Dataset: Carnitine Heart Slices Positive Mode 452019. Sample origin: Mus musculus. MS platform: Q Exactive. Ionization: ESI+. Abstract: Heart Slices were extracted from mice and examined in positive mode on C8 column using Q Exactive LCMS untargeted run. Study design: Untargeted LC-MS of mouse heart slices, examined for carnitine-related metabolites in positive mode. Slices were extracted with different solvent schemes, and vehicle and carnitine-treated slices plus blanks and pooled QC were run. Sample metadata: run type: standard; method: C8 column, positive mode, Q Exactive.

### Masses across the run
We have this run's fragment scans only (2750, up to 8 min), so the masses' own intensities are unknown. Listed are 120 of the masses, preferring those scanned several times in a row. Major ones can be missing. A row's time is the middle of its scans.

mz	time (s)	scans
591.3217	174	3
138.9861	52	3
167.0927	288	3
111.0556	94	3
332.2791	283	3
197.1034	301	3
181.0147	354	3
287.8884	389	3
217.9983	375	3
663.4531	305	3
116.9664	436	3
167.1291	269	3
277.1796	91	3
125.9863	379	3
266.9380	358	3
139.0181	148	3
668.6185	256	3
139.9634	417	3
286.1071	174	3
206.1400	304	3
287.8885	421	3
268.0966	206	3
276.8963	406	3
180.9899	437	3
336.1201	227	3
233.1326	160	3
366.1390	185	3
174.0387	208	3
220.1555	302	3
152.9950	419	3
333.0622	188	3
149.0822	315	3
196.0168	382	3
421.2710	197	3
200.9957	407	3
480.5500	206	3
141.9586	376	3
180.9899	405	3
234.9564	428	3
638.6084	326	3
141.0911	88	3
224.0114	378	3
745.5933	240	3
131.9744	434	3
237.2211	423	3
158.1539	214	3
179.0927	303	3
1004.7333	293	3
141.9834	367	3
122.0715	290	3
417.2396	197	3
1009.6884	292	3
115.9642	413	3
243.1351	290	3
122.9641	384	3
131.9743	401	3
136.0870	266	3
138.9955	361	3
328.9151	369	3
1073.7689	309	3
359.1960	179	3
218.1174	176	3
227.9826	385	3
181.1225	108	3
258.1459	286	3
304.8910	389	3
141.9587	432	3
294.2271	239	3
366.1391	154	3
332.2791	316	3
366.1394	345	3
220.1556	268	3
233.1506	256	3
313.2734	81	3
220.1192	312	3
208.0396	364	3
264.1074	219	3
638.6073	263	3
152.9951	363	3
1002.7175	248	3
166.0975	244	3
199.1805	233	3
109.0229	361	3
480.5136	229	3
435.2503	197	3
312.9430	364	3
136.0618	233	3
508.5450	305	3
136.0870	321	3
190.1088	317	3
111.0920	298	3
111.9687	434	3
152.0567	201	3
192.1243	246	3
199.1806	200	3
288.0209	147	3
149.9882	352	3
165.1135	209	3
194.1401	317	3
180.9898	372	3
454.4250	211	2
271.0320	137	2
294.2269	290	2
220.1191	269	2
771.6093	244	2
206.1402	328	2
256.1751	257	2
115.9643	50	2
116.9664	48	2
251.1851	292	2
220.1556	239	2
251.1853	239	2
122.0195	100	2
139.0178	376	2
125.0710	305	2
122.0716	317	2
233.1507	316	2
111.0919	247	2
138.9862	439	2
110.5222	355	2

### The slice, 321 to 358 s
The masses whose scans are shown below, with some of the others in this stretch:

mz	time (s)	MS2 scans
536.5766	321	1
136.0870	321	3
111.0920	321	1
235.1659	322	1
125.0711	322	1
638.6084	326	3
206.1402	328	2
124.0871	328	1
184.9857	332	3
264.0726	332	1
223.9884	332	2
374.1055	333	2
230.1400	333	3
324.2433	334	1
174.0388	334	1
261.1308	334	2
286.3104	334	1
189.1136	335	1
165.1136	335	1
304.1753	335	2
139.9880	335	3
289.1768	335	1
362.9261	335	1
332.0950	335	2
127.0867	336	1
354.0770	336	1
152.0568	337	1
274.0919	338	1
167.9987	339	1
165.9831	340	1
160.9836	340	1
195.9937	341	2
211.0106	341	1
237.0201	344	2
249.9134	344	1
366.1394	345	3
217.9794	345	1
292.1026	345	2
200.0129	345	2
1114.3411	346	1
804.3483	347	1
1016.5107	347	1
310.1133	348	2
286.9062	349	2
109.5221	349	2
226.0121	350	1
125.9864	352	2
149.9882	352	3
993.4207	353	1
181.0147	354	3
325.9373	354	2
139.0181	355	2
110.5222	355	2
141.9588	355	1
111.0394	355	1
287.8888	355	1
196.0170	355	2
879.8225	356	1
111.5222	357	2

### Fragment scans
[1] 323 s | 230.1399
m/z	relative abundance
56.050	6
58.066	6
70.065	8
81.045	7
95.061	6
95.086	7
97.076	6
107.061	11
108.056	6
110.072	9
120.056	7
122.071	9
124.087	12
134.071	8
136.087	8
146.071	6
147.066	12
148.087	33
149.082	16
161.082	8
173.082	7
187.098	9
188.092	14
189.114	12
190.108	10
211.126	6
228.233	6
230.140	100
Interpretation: Tentative composition C12H16N5+.
Peak assignments:
230.140 = C12H16N5+ (precursor)
190.108 = C9H12N5+ (C3H4 lost)
189.114 = C10H13N4+ (C2H3N lost)
188.092 = C9H10N5+ (C3H6 lost)
187.098 = C10H11N4+ (C2H5N lost)
173.082 = C9H9N4+ (C3H7N lost)
161.082 = C8H9N4+ (C4H7N lost)
149.082 = C7H9N4+ (C5H7N lost)
148.087 = C8H10N3+ (C4H6N2 lost)
147.066 = C7H7N4+ (C5H9N lost)
146.071 = C8H8N3+ (C4H8N2 lost)
136.087 = C7H10N3+ (C5H6N2 lost)
134.071 = C7H8N3+ (C5H8N2 lost)
124.087 = C6H10N3+ (C6H6N2 lost)
122.071 = C6H8N3+ (C6H8N2 lost)
120.056 = C6H6N3+ (C6H10N2 lost)
110.072 = C5H8N3+ (C7H8N2 lost)
108.056 = C5H6N3+ (C7H10N2 lost)
107.061 = C6H7N2+ (C6H9N3 lost)
97.076 = C5H9N2+ (C7H7N3 lost)
95.086 = C7H11+ (C5H5N5 lost)
95.061 = C5H7N2+ (C7H9N3 lost)
81.045 = C4H5N2+ (C8H11N3 lost)
70.065 = C4H8N+ (C8H8N4 lost)
58.066 = C3H8N+ (C9H8N4 lost)
56.050 = C3H6N+ (C9H10N4 lost)

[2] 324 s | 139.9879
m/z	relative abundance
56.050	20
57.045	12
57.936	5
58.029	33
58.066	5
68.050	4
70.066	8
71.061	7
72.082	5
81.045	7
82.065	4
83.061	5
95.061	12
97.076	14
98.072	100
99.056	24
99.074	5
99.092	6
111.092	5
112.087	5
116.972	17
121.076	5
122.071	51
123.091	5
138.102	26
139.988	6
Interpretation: Likely inorganic or metal-containing ion. A better scan would help confirm this.

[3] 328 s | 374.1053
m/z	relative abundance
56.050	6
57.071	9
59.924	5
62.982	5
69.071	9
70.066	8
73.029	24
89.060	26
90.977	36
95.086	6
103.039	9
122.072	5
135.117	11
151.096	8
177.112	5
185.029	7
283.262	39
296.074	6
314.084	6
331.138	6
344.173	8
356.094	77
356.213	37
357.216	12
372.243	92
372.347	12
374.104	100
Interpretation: Tentative composition C13H21NNaO10+. A better scan would help confirm this.

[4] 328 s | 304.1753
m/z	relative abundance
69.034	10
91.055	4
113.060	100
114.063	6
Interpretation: Likely C=C(C)C(=O)OCCOCCOCCOC(=O)C(=C)C (C14H22O6, [M+NH4]+).
Peak assignments:
113.060 = C6H9O2+ (C8H17NO4 lost)
91.055 = C7H7+
69.034 = C4H5O+
Possible structures for C14H22O6 [M+NH4]+ (probability):
75% C=C(C)C(=O)OCCOCCOCCOC(=O)C(=C)C
25% not listed

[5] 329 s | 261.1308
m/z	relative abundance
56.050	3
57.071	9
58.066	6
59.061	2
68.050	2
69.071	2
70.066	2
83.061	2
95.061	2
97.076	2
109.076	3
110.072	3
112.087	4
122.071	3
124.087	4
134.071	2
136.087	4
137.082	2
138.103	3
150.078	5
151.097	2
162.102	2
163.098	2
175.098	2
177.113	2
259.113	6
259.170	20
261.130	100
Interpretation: Small ions: 163.098 C8H11N4+, 162.102 C9H12N3+, 151.097 C7H11N4+, 138.103 C7H12N3+, 137.082 C6H9N4+, 136.087 C7H10N3+, 134.071 C7H8N3+, 124.087 C6H10N3+, 122.071 C6H8N3+, 112.087 C5H10N3+, 110.072 C5H8N3+, 109.076 C6H9N2+, 97.076 C5H9N2+, 95.061 C5H7N2+, 83.061 C4H7N2+.

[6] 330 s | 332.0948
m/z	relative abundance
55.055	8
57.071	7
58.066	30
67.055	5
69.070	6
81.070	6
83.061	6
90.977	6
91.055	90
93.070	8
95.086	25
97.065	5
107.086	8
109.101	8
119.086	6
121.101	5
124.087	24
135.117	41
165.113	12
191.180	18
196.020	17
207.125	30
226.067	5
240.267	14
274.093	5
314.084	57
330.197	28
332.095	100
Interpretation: [M+Na]+ of C11H19NO9; best candidate, uncertain: N-acetylneuraminate, CC(=O)NC1C(O)CC(O)(C(=O)O)OC1C(O)C(O)CO. Another ion of the same compound would help confirm this.
Peak assignments:
332.095 = C11H19NNaO9+ (precursor)
314.084 = C11H17NNaO8+ (H2O lost)
274.093 = C11H16NO7+
121.101 = C9H13+
119.086 = C9H11+
109.101 = C8H13+
107.086 = C8H11+
97.065 = C6H9O+
95.086 = C7H11+
93.070 = C7H9+
91.055 = C7H7+
81.070 = C6H9+
69.070 = C5H9+
67.055 = C5H7+
58.066 = C3H8N+
57.071 = C4H9+
55.055 = C4H7+

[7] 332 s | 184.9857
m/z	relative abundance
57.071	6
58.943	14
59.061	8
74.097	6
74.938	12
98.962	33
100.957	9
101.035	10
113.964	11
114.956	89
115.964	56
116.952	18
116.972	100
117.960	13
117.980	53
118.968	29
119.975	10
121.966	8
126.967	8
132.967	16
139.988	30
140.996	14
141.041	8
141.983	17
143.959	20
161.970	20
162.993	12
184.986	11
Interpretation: Likely inorganic or metal-containing ion.

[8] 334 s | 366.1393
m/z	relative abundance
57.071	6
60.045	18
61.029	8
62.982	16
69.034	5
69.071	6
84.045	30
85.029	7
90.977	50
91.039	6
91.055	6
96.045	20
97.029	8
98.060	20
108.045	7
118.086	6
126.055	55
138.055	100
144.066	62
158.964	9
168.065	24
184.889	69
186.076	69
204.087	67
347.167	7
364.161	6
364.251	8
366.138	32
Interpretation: Composition C14H24NO10+; not identified further.
Peak assignments:
366.138 = C14H24NO10+ (precursor)
204.087 = C8H14NO5+ (C6H10O5 lost)
186.076 = C8H12NO4+ (C6H12O6 lost)
168.065 = C8H10NO3+ (C6H14O7 lost)
144.066 = C6H10NO3+
138.055 = C7H8NO2+
126.055 = C6H8NO2+
118.086 = C5H12NO2+
108.045 = C6H6NO+
98.060 = C5H8NO+
97.029 = C5H5O2+
96.045 = C5H6NO+
91.055 = C7H7+
91.039 = C3H7O3+
85.029 = C4H5O2+
84.045 = C4H6NO+
69.071 = C5H9+
69.034 = C4H5O+
61.029 = C2H5O2+
60.045 = C2H6NO+
57.071 = C4H9+

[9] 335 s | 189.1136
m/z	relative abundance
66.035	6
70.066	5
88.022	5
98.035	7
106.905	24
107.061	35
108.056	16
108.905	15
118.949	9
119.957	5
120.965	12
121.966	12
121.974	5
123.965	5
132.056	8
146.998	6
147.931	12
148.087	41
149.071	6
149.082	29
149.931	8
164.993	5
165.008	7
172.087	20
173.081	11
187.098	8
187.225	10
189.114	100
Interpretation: Composition C10H13N4+; not identified further.
Peak assignments:
189.114 = C10H13N4+ (precursor)
173.081 = C9H9N4+ (CH4 lost)
172.087 = C10H10N3+ (NH3 lost)
149.082 = C7H9N4+ (C3H4 lost)
148.087 = C8H10N3+ (C2H3N lost)
132.056 = C7H6N3+ (C3H7N lost)
108.056 = C5H6N3+ (C5H7N lost)
107.061 = C6H7N2+ (C4H6N2 lost)
70.066 = C4H8N+ (C6H5N3 lost)
66.035 = C4H4N+ (C6H9N3 lost)

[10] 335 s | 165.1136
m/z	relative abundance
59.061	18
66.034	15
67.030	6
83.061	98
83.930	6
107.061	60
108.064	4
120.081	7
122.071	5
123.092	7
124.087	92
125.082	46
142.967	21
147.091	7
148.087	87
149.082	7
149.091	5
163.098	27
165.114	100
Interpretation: Composition C8H13N4+; not identified further.
Peak assignments:
165.114 = C8H13N4+ (precursor)
149.082 = C7H9N4+ (CH4 lost)
148.087 = C8H10N3+ (NH3 lost)
125.082 = C5H9N4+ (C3H4 lost)
124.087 = C6H10N3+ (C2H3N lost)
123.092 = C7H11N2+ (CH2N2 lost)
122.071 = C6H8N3+ (C2H5N lost)
107.061 = C6H7N2+ (C2H6N2 lost)
83.061 = C4H7N2+ (C4H6N2 lost)
67.030 = C3H3N2+ (C5H10N2 lost)
66.034 = C4H4N+ (C4H9N3 lost)
59.061 = C2H7N2+ (C6H6N2 lost)

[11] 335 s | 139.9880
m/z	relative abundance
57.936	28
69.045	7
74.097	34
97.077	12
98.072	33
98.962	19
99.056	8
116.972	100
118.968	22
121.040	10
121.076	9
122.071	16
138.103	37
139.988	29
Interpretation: Likely inorganic or metal-containing ion. A better scan would help confirm this.

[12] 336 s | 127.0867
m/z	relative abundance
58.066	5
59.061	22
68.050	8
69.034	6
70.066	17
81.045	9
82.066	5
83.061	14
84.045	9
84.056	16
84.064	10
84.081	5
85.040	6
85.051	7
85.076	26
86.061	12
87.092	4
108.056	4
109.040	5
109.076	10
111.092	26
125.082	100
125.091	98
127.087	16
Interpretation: Composition C6H11N2O+; not identified further.

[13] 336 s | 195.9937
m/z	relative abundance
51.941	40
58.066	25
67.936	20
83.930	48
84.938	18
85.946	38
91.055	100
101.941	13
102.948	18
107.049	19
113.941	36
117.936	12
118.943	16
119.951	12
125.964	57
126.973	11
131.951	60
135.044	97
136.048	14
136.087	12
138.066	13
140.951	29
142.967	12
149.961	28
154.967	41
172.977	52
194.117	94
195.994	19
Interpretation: Likely inorganic or metal-containing ion.

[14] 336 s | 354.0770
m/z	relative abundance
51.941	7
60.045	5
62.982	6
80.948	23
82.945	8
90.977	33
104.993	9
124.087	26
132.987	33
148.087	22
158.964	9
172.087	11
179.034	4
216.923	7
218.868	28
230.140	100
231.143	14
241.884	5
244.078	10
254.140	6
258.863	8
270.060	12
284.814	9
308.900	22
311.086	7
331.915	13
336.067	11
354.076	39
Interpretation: Precursor loses H2O to 336.067. Small ions: 172.087 C10H10N3+, 148.087 C8H10N3+, 124.087 C6H10N3+.

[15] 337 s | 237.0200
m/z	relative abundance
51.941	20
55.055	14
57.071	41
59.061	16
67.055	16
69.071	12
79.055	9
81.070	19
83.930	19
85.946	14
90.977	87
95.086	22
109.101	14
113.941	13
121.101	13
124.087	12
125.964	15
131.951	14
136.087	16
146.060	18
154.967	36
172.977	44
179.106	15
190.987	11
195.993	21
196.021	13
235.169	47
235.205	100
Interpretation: Not annotated.

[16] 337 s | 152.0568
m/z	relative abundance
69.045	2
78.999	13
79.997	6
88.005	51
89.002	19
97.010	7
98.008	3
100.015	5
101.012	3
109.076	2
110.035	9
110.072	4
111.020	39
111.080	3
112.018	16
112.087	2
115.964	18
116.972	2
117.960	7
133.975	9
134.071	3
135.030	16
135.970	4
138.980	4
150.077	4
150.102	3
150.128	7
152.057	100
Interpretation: Tentative composition C5H6N5O+.

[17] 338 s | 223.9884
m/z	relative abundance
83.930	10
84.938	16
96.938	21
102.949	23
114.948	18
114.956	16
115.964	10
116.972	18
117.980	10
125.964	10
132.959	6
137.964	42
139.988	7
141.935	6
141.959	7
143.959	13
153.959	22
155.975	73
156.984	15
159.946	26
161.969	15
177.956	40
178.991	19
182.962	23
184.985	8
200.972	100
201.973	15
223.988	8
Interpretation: Likely inorganic or metal-containing ion.

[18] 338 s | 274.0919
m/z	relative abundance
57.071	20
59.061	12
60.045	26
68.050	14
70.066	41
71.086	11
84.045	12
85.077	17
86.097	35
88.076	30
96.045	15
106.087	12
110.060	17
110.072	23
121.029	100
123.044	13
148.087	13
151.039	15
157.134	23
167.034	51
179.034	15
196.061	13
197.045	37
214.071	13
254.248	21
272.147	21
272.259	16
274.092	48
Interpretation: Composition C11H16NO7+; not identified further.
Peak assignments:
274.092 = C11H16NO7+ (precursor)
214.071 = C9H12NO5+ (C2H4O2 lost)
197.045 = C9H9O5+ (C2H7NO2 lost)
196.061 = C9H10NO4+ (C2H6O3 lost)
179.034 = C9H7O4+
167.034 = C8H7O4+ (C3H9NO3 lost)
151.039 = C8H7O3+ (C3H9NO4 lost)
123.044 = C7H7O2+ (C4H9NO5 lost)
121.029 = C7H5O2+ (C4H11NO5 lost)
110.060 = C6H8NO+ (C5H8O6 lost)
106.087 = C4H12NO2+ (C7H4O5 lost)
96.045 = C5H6NO+ (C6H10O6 lost)
88.076 = C4H10NO+ (C7H6O6 lost)
86.097 = C5H12N+ (C6H4O7 lost)
84.045 = C4H6NO+ (C7H10O6 lost)
71.086 = C5H11+
70.066 = C4H8N+
68.050 = C4H6N+
60.045 = C2H6NO+
57.071 = C4H9+

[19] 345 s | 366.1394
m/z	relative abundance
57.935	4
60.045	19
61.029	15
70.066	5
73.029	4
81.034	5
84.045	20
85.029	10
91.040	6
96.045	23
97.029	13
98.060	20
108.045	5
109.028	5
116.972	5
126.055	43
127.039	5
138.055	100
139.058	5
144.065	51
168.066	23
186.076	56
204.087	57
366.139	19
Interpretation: Composition C14H24NO10+; not identified further.
Peak assignments:
366.139 = C14H24NO10+ (precursor)
204.087 = C8H14NO5+ (C6H10O5 lost)
186.076 = C8H12NO4+ (C6H12O6 lost)
168.066 = C8H10NO3+ (C6H14O7 lost)
144.065 = C6H10NO3+
138.055 = C7H8NO2+
127.039 = C6H7O3+
126.055 = C6H8NO2+
109.028 = C6H5O2+
108.045 = C6H6NO+
98.060 = C5H8NO+
97.029 = C5H5O2+
96.045 = C5H6NO+
91.040 = C3H7O3+
85.029 = C4H5O2+
84.045 = C4H6NO+
81.034 = C5H5O+
73.029 = C3H5O2+
70.066 = C4H8N+
61.029 = C2H5O2+
60.045 = C2H6NO+

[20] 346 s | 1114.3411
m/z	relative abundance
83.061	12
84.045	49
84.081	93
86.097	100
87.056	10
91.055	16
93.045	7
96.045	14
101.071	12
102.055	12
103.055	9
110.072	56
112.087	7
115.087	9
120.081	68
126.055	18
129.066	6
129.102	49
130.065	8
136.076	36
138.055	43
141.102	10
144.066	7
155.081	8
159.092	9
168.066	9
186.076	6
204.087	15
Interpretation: Small ions: 168.066 C8H10NO3+, 159.092 C10H11N2+, 155.081 C7H11N2O2+, 144.066 C6H10NO3+, 141.102 C7H13N2O+, 138.055 C7H8NO2+, 136.076 C8H10NO+, 130.065 C9H8N+, 129.102 C6H13N2O+, 129.066 C5H9N2O2+, 126.055 C6H8NO2+, 120.081 C8H10N+, 115.087 C5H11N2O+, 112.087 C5H10N3+, 110.072 C5H8N3+, 103.055 C8H7+, 102.055 C4H8NO2+, 101.071 C4H9N2O+, 96.045 C5H6NO+, 93.045 C5H5N2+, 91.055 C7H7+, 87.056 C3H7N2O+, 86.097 C5H12N+, 84.081 C5H10N+, 84.045 C4H6NO+, 83.061 C4H7N2+.

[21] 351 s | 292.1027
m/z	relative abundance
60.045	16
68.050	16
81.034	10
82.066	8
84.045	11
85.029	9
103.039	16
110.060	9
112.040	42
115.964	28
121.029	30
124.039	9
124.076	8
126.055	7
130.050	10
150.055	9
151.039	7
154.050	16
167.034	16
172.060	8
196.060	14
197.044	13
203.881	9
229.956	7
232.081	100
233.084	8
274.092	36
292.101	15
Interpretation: Composition C11H18NO8+; not identified further.
Peak assignments:
292.101 = C11H18NO8+ (precursor)
274.092 = C11H16NO7+ (H2O lost)
232.081 = C9H14NO6+ (C2H4O2 lost)
197.044 = C9H9O5+
196.060 = C9H10NO4+
172.060 = C7H10NO4+ (C4H8O4 lost)
167.034 = C8H7O4+
154.050 = C7H8NO3+ (C4H10O5 lost)
151.039 = C8H7O3+
150.055 = C8H8NO2+
130.050 = C5H8NO3+ (C6H10O5 lost)
126.055 = C6H8NO2+ (C5H10O6 lost)
124.076 = C7H10NO+ (C4H8O7 lost)
124.039 = C6H6NO2+ (C5H12O6 lost)
121.029 = C7H5O2+
112.040 = C5H6NO2+ (C6H12O6 lost)
110.060 = C6H8NO+ (C5H10O7 lost)
103.039 = C4H7O3+ (C7H11NO5 lost)
85.029 = C4H5O2+
84.045 = C4H6NO+
82.066 = C5H8N+
81.034 = C5H5O+
68.050 = C4H6N+
60.045 = C2H6NO+

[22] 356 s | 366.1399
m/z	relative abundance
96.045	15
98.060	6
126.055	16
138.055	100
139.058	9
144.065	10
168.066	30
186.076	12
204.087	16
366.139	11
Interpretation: Likely formula C14H25NO11 ([M+H-H2O]+, ion C14H24NO10+). Likely class: Organooxygen compounds.
Peak assignments:
366.139 = C14H24NO10+ (precursor)
204.087 = C8H14NO5+ (C6H10O5 lost)
186.076 = C8H12NO4+ (C6H12O6 lost)
168.066 = C8H10NO3+ (C6H14O7 lost)
144.065 = C6H10NO3+
138.055 = C7H8NO2+
126.055 = C6H8NO2+
98.060 = C5H8NO+
96.045 = C5H6NO+
Possible structures for C14H25NO11 [M+H-H2O]+ (probability):
6% Glycan Lacto-N-biose, CC(=O)NC1C(O)OC(CO)C(O)C1OC1OC(CO)C(O)C(O)C1O
4% Gal.beta.1-4GlcNAc, CC(=O)NC1C(O)OC(CO)C(OC2OC(CO)C(O)C(O)C2O)C1O
90% not listed

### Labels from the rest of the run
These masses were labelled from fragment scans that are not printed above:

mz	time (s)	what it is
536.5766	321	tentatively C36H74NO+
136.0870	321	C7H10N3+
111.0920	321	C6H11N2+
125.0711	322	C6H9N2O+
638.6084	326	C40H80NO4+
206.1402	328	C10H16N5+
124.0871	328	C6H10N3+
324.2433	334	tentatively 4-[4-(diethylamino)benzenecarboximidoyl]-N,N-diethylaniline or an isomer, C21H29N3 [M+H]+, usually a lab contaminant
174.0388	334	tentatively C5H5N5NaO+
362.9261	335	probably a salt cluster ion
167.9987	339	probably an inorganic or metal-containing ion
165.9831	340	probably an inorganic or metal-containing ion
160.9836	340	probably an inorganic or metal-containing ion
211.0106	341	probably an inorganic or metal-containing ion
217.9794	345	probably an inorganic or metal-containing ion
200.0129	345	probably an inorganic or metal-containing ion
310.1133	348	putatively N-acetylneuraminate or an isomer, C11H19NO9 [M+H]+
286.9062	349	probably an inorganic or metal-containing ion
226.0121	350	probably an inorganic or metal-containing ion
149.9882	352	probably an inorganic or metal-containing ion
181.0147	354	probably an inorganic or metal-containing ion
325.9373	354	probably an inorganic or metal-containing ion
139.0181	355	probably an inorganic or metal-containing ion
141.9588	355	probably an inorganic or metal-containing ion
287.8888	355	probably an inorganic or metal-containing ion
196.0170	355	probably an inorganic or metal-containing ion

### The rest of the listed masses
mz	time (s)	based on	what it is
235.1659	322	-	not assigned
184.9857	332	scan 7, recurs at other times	probably an inorganic or metal-containing ion (perhaps background, or a peak's tail)
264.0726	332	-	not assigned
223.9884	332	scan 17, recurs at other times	probably an inorganic or metal-containing ion (perhaps background, or a peak's tail)
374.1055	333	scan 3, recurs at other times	tentatively C13H21NNaO10+ (perhaps background, or a peak's tail)
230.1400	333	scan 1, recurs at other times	tentatively C12H16N5+ (perhaps background, or a peak's tail)
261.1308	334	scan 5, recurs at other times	not assigned (perhaps background, or a peak's tail)
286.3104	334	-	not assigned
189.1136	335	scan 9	C10H13N4+
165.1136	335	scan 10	C8H13N4+
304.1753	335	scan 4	likely C=C(C)C(=O)OCCOCCOCCOC(=O)C(=C)C, C14H22O6 [M+NH4]+, usually a lab contaminant
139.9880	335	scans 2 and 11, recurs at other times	probably an inorganic or metal-containing ion (perhaps background, or a peak's tail)
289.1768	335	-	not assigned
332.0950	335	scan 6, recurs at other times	tentatively N-acetylneuraminate, C11H19NO9 [M+Na]+ (perhaps background, or a peak's tail)
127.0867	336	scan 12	probably C6H11N2O+
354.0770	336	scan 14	not assigned
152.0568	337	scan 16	tentatively C5H6N5O+
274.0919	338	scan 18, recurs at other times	C11H16NO7+ (perhaps background, or a peak's tail)
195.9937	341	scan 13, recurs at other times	probably an inorganic or metal-containing ion (perhaps background, or a peak's tail)
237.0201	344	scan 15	not assigned
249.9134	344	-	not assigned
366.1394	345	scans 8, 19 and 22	probably C14H25NO11 [M+H-H2O]+
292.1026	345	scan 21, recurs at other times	C11H18NO8+ (perhaps background, or a peak's tail)
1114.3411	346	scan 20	not assigned
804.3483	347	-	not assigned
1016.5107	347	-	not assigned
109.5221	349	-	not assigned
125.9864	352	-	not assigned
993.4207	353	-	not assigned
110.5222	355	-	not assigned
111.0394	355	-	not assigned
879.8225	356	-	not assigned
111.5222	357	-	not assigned